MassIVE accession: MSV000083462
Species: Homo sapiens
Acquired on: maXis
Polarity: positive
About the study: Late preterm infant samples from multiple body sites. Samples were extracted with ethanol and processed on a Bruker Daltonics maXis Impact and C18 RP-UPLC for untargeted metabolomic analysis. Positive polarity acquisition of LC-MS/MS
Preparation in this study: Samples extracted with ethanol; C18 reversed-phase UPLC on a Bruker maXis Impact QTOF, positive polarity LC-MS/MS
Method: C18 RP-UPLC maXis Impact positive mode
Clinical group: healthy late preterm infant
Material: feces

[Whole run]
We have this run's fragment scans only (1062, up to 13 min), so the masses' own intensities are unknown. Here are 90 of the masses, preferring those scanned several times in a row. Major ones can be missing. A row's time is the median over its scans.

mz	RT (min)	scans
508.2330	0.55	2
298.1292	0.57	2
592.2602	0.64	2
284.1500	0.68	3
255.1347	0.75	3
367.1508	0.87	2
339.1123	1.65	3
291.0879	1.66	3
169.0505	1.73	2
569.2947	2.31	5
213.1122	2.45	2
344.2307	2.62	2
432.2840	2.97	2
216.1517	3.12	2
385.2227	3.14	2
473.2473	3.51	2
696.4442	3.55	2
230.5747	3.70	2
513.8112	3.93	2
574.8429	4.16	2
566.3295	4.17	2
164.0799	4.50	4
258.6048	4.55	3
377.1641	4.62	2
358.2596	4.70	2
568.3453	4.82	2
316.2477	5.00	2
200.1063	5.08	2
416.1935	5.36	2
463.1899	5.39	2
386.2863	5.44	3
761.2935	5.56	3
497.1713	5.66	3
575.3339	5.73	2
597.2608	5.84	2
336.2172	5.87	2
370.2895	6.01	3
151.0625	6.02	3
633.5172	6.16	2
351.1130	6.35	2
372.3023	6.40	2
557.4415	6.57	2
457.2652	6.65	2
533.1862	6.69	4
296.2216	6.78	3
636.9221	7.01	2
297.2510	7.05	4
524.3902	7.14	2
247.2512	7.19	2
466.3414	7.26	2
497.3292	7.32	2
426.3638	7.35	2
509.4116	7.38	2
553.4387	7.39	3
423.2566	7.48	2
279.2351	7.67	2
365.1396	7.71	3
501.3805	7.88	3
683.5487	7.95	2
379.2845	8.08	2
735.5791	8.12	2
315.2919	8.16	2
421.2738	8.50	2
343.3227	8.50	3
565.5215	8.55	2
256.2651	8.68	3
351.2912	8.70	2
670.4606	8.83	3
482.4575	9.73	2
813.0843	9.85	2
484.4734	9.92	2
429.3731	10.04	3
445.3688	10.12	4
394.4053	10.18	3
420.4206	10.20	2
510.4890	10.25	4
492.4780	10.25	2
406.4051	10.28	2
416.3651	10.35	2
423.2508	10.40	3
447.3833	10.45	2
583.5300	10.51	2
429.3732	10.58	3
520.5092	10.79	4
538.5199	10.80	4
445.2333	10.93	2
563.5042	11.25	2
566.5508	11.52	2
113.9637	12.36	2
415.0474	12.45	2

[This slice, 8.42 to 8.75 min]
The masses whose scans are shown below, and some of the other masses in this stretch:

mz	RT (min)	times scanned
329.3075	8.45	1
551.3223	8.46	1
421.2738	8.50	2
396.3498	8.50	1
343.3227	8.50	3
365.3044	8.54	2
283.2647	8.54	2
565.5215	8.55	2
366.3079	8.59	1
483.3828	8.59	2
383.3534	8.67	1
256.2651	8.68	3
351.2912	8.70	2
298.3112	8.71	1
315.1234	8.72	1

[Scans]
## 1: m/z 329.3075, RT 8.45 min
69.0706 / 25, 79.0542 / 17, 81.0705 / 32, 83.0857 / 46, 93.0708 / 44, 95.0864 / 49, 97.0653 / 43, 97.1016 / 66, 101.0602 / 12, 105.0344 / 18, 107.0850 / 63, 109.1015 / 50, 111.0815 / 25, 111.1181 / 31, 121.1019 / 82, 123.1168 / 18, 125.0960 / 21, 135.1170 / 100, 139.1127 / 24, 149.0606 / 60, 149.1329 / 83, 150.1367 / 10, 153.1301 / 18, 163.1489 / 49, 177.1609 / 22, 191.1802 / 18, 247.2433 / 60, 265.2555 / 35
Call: Likely formula C20H40O3 ([M+H]+, ion C20H41O3+). Estimated probability 0.80.
Assigned peaks:
- 69.0706 C5H9+
- 79.0542 C6H7+
- 81.0705 C6H9+
- 83.0857 C6H11+
- 93.0708 C7H9+
- 95.0864 C7H11+
- 97.0653 C6H9O+
- 97.1016 C7H13+
- 101.0602 C5H9O2+
- 107.0850 C8H11+
- 109.1015 C8H13+
- 111.0815 C7H11O+
- 111.1181 C8H15+
- 121.1019 C9H13+
- 123.1168 C9H15+
- 125.0960 C8H13O+
- 135.1170 C10H15+
- 139.1127 C9H15O+
- 149.1329 C11H17+
- 163.1489 C12H19+
- 247.2433 C18H31+
- 265.2555 C18H33O+
Ranked candidates for C20H40O3 [M+H]+:
- ethyl 18-hydroxyoctadecanoate, CCOC(=O)CCCCCCCCCCCCCCCCCO 0.07
- ethyl 12-hydroxyoctadecanoate, CCCCCCC(O)CCCCCCCCCCC(=O)OCC 0.05
- ethyl 10-hydroxyoctadecanoate, CCCCCCCCC(O)CCCCCCCCC(=O)OCC 0.03
- ethyl 9-hydroxyoctadecanoate, CCCCCCCCCC(O)CCCCCCCC(=O)OCC 0.03
- not listed 0.82

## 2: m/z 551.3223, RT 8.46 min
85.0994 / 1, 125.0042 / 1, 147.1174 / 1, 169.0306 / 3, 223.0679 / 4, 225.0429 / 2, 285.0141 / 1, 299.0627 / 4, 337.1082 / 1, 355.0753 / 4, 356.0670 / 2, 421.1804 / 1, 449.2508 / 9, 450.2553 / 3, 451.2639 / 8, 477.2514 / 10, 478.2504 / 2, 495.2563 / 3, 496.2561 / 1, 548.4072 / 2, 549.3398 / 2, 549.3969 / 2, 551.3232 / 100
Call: Likely formula C28H48O9 ([M+Na]+, ion C28H48NaO9+). This ion alone may not settle the call. Estimated probability 0.76.
Assigned peaks:
- 147.1174 C11H15+
- 421.1804 C20H30NaO8+ (C8H18O lost)
- 451.2639 C23H40NaO7+ (C5H8O2 lost)
- 477.2514 C24H38NaO8+ (C4H10O lost)
- 495.2563 C24H40NaO9+ (C4H8 lost)
- 551.3232 precursor

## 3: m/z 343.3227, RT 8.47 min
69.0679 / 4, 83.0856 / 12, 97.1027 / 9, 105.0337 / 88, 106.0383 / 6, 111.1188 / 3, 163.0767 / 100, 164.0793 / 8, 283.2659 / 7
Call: Composition C21H43O3+; not identified further.

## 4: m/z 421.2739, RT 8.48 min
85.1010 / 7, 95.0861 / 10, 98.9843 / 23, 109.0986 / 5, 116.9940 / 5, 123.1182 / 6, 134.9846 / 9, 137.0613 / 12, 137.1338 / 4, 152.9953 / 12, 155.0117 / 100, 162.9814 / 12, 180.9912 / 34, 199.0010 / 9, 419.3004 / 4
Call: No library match. Ranked ion formulas (unconfirmed): C21H42O6P+, score 0.61. The first would be C21H41O6P as [M+H]+. Assuming C21H42O6P+: fragments: 180.9912 C4H6O6P+, 162.9814 C4H4O5P+, 152.9953 C3H6O5P+, 137.1338 C10H17+, 137.0613 C8H9O2+, 134.9846 C3H4O4P+, 123.1182 C9H15+, 98.9843 H4O4P+, 95.0861 C7H11+, 85.1010 C6H13+.

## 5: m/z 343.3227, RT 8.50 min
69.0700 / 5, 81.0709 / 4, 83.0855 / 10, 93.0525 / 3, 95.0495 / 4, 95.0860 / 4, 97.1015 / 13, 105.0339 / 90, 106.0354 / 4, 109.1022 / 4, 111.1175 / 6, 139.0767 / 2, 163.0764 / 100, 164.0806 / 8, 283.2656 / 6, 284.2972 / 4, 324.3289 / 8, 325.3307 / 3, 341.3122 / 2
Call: Composition C21H43O3+; not identified further.

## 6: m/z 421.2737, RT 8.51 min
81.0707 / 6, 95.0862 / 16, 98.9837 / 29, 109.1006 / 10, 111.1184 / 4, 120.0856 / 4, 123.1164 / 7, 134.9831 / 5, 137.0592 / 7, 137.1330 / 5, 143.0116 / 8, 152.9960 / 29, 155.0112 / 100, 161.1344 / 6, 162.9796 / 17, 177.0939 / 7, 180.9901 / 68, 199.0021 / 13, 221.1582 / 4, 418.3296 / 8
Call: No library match. Ranked ion formulas (unconfirmed): C21H42O6P+, score 0.50. Small ions: 81.0707 C6H9+.

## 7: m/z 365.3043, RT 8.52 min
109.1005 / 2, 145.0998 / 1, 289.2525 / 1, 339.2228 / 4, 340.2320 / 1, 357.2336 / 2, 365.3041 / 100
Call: Composition C21H42NaO3+; not identified further. This ion alone may not settle the call.

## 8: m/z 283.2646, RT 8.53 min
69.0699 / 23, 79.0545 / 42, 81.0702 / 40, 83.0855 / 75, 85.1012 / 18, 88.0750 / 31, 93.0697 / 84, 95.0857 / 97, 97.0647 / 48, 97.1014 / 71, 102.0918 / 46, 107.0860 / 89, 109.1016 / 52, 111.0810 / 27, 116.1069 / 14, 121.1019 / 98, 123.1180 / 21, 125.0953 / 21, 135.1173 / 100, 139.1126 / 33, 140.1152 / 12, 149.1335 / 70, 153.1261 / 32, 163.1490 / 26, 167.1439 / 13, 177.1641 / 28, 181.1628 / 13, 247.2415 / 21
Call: Likely formula C18H34O2 ([M+H]+, ion C18H35O2+). Estimated probability 0.84.
Assigned peaks:
- 69.0699 C5H9+
- 79.0545 C6H7+
- 81.0702 C6H9+
- 83.0855 C6H11+
- 85.1012 C6H13+ (C12H22O2 lost)
- 93.0697 C7H9+
- 95.0857 C7H11+ (C11H24O2 lost)
- 97.0647 C6H9O+ (C12H26O lost)
- 97.1014 C7H13+ (C11H22O2 lost)
- 107.0860 C8H11+
- 109.1016 C8H13+ (C10H22O2 lost)
- 111.0810 C7H11O+ (C11H24O lost)
- 121.1019 C9H13+
- 123.1180 C9H15+ (C9H20O2 lost)
- 125.0953 C8H13O+ (C10H22O lost)
- 135.1173 C10H15+
- 139.1126 C9H15O+ (C9H20O lost)
- 149.1335 C11H17+
- 153.1261 C10H17O+ (C8H18O lost)
- 167.1439 C11H19O+ (C7H16O lost)
- 247.2415 C18H31+ (2 H2O lost)

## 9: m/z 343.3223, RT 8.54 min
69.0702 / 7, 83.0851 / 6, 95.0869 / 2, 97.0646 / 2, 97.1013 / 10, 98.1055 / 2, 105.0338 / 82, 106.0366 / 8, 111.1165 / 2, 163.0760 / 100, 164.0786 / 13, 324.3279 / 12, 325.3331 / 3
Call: Composition C21H43O3+; not identified further.

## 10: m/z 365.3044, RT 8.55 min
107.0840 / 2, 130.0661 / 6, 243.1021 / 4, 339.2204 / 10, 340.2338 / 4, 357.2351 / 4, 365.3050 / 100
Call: Composition C21H42NaO3+; not identified further. This ion alone may not settle the call.

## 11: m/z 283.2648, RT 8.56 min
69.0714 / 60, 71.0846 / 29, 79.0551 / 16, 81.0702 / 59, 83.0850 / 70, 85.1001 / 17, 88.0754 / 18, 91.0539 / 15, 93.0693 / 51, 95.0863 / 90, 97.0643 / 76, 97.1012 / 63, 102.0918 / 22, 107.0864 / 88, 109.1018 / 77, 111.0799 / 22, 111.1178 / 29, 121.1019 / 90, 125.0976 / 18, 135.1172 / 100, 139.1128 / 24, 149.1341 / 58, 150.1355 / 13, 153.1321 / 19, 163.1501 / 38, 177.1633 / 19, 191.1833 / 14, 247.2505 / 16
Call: Likely formula C18H34O2 ([M+H]+, ion C18H35O2+). Estimated probability 0.84.
Assigned peaks:
- 69.0714 C5H9+
- 71.0846 C5H11+
- 79.0551 C6H7+
- 81.0702 C6H9+
- 83.0850 C6H11+
- 85.1001 C6H13+ (C12H22O2 lost)
- 91.0539 C7H7+
- 93.0693 C7H9+
- 95.0863 C7H11+ (C11H24O2 lost)
- 97.0643 C6H9O+ (C12H26O lost)
- 97.1012 C7H13+ (C11H22O2 lost)
- 107.0864 C8H11+
- 109.1018 C8H13+ (C10H22O2 lost)
- 111.0799 C7H11O+ (C11H24O lost)
- 111.1178 C8H15+ (C10H20O2 lost)
- 121.1019 C9H13+
- 125.0976 C8H13O+ (C10H22O lost)
- 135.1172 C10H15+
- 139.1128 C9H15O+ (C9H20O lost)
- 149.1341 C11H17+

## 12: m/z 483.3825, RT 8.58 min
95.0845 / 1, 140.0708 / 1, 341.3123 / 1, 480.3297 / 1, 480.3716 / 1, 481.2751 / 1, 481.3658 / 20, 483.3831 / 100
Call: Composition C30H52NaO3+; not identified further. This scan alone may not settle the call.

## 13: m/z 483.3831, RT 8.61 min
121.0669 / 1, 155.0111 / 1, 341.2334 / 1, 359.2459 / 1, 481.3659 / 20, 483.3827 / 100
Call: Best ion formula, uncertain: C30H52NaO3+.

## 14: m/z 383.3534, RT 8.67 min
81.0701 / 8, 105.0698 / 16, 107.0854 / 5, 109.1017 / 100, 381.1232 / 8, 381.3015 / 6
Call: Best ion formula, uncertain: C24H47O3+. Estimated probability 0.50.
Assigned peaks:
- 81.0701 C6H9+
- 105.0698 C8H9+
- 107.0854 C8H11+
- 109.1017 C8H13+

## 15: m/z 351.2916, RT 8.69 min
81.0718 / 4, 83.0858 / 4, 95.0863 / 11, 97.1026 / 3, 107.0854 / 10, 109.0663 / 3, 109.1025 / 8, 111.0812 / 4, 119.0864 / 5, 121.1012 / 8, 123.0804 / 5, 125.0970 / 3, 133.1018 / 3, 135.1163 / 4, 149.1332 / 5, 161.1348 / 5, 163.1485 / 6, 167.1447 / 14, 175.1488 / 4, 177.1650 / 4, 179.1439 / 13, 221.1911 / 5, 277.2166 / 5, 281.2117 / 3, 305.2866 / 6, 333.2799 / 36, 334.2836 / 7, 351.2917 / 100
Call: Tentatively 3,4-Dimethyl-5-pentyl-2-furanundecanoic acid, CCCCCc1oc(CCCCCCCCCCC(=O)O)c(C)c1C or a related isomer (C22H38O3, [M+H]+). Estimated probability 0.60.
Assigned peaks:
- 81.0718 C6H9+
- 83.0858 C6H11+
- 95.0863 C7H11+
- 97.1026 C7H13+
- 107.0854 C8H11+
- 109.0663 C7H9O+
- 109.1025 C8H13+
- 111.0812 C7H11O+
- 119.0864 C9H11+
- 121.1012 C9H13+
- 123.0804 C8H11O+
- 125.0970 C8H13O+
- 133.1018 C10H13+
- 135.1163 C10H15+
- 149.1332 C11H17+
- 161.1348 C12H17+ (C10H22O3 lost)
- 163.1485 C12H19+ (C10H20O3 lost)
- 167.1447 C11H19O+ (C11H20O2 lost)
- 175.1488 C13H19+ (C9H20O3 lost)
- 177.1650 C13H21+ (C9H18O3 lost)
- 179.1439 C12H19O+ (C10H20O2 lost)
- 221.1911 C15H25O+ (C7H14O2 lost)
- 277.2166 C18H29O2+ (C4H10O lost)
- 281.2117 C17H29O3+ (C5H10 lost)
- 305.2866 C21H37O+ (CH2O2 lost)
- 333.2799 C22H37O2+ (H2O lost)
- 351.2917 precursor

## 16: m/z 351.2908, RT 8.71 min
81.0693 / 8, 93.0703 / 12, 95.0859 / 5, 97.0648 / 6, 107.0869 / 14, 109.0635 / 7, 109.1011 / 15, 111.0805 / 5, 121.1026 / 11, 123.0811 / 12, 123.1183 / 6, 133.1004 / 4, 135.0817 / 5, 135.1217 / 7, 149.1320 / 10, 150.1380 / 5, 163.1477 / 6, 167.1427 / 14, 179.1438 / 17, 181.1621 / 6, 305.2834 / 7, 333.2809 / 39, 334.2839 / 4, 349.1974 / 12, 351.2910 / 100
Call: Tentatively 3,4-Dimethyl-5-pentyl-2-furanundecanoic acid, CCCCCc1oc(CCCCCCCCCCC(=O)O)c(C)c1C or a related isomer (C22H38O3, [M+H]+). Estimated probability 0.51.
Assigned peaks:
- 81.0693 C6H9+
- 93.0703 C7H9+
- 95.0859 C7H11+
- 97.0648 C6H9O+
- 107.0869 C8H11+
- 109.0635 C7H9O+
- 109.1011 C8H13+
- 111.0805 C7H11O+
- 121.1026 C9H13+
- 123.0811 C8H11O+
- 123.1183 C9H15+
- 133.1004 C10H13+
- 135.0817 C9H11O+
- 149.1320 C11H17+
- 163.1477 C12H19+ (C10H20O3 lost)
- 167.1427 C11H19O+ (C11H20O2 lost)
- 179.1438 C12H19O+ (C10H20O2 lost)
- 305.2834 C21H37O+ (CH2O2 lost)
- 333.2809 C22H37O2+ (H2O lost)
- 351.2910 precursor
Ranked candidates for C22H38O3 [M+H]+:
- 3,4-Dimethyl-5-pentyl-2-furanundecanoic acid, CCCCCc1oc(CCCCCCCCCCC(=O)O)c(C)c1C 0.41
- 11-(5-hexyl-4-methylfuran-2-yl)undecanoic acid, CCCCCCc1oc(CCCCCCCCCCC(=O)O)cc1C 0.04
- not listed 0.55

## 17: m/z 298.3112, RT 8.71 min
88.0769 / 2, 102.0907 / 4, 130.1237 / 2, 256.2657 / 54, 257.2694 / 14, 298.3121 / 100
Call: Likely formula C19H39NO ([M+H]+, ion C19H40NO+). Estimated probability 0.99. Class: Fatty Acyls.
Assigned peaks:
- 88.0769 C4H10NO+
- 102.0907 C5H12NO+ (C14H28 lost)
- 130.1237 C7H16NO+ (C12H24 lost)
- 256.2657 C16H34NO+ (C3H6 lost)
- 298.3121 precursor
Ranked candidates for C19H39NO [M+H]+:
- Hexadecanoic acid propylamide, CCCCCCCCCCCCCCCC(=O)NCCC 0.15
- Palmitoylisopropylamide, CCCCCCCCCCCCCCCC(=O)NC(C)C 0.09
- not listed 0.76

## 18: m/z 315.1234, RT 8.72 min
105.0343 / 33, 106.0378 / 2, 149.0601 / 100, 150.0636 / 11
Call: Likely Diethylene glycol dibenzoate, O=C(OCCOCCOC(=O)c1ccccc1)c1ccccc1 or a close isomer (C18H18O5, [M+H]+). Estimated probability 0.89.
Assigned peaks:
- 105.0343 C7H5O+
- 149.0601 C9H9O2+ (C9H10O3 lost)
Ranked candidates for C18H18O5 [M+H]+:
- Diethylene glycol dibenzoate, O=C(OCCOCCOC(=O)c1ccccc1)c1ccccc1 0.42
- not listed 0.58

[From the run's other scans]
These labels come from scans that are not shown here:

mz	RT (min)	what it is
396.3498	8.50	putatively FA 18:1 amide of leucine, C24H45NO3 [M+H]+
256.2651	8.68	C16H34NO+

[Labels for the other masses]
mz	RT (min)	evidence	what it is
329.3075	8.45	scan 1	probably C20H40O3 [M+H]+
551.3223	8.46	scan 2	probably C28H48O9 [M+Na]+
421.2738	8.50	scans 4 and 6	unknown
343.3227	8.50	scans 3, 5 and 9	probably C21H43O3+
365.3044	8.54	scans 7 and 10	probably C21H42NaO3+
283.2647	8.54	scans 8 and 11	probably C18H34O2 [M+H]+
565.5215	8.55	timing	probably [2M+H]+ of the molecule that gives 283.2647 (C18H34O2)
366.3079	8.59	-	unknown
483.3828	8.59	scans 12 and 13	probably C30H52NaO3+
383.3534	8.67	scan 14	tentatively C24H47O3+
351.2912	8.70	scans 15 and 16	tentatively 3,4-Dimethyl-5-pentyl-2-furanundecanoic acid or an isomer, C22H38O3 [M+H]+
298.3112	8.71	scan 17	probably C19H39NO [M+H]+
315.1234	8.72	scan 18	likely Diethylene glycol dibenzoate or an isomer, C18H18O5 [M+H]+, usually a lab contaminant

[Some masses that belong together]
- At 8.54 min, 2 masses probably come from one molecule, C18H34O2: 283.2647 [M+H]+ and 565.5215 [2M+H]+.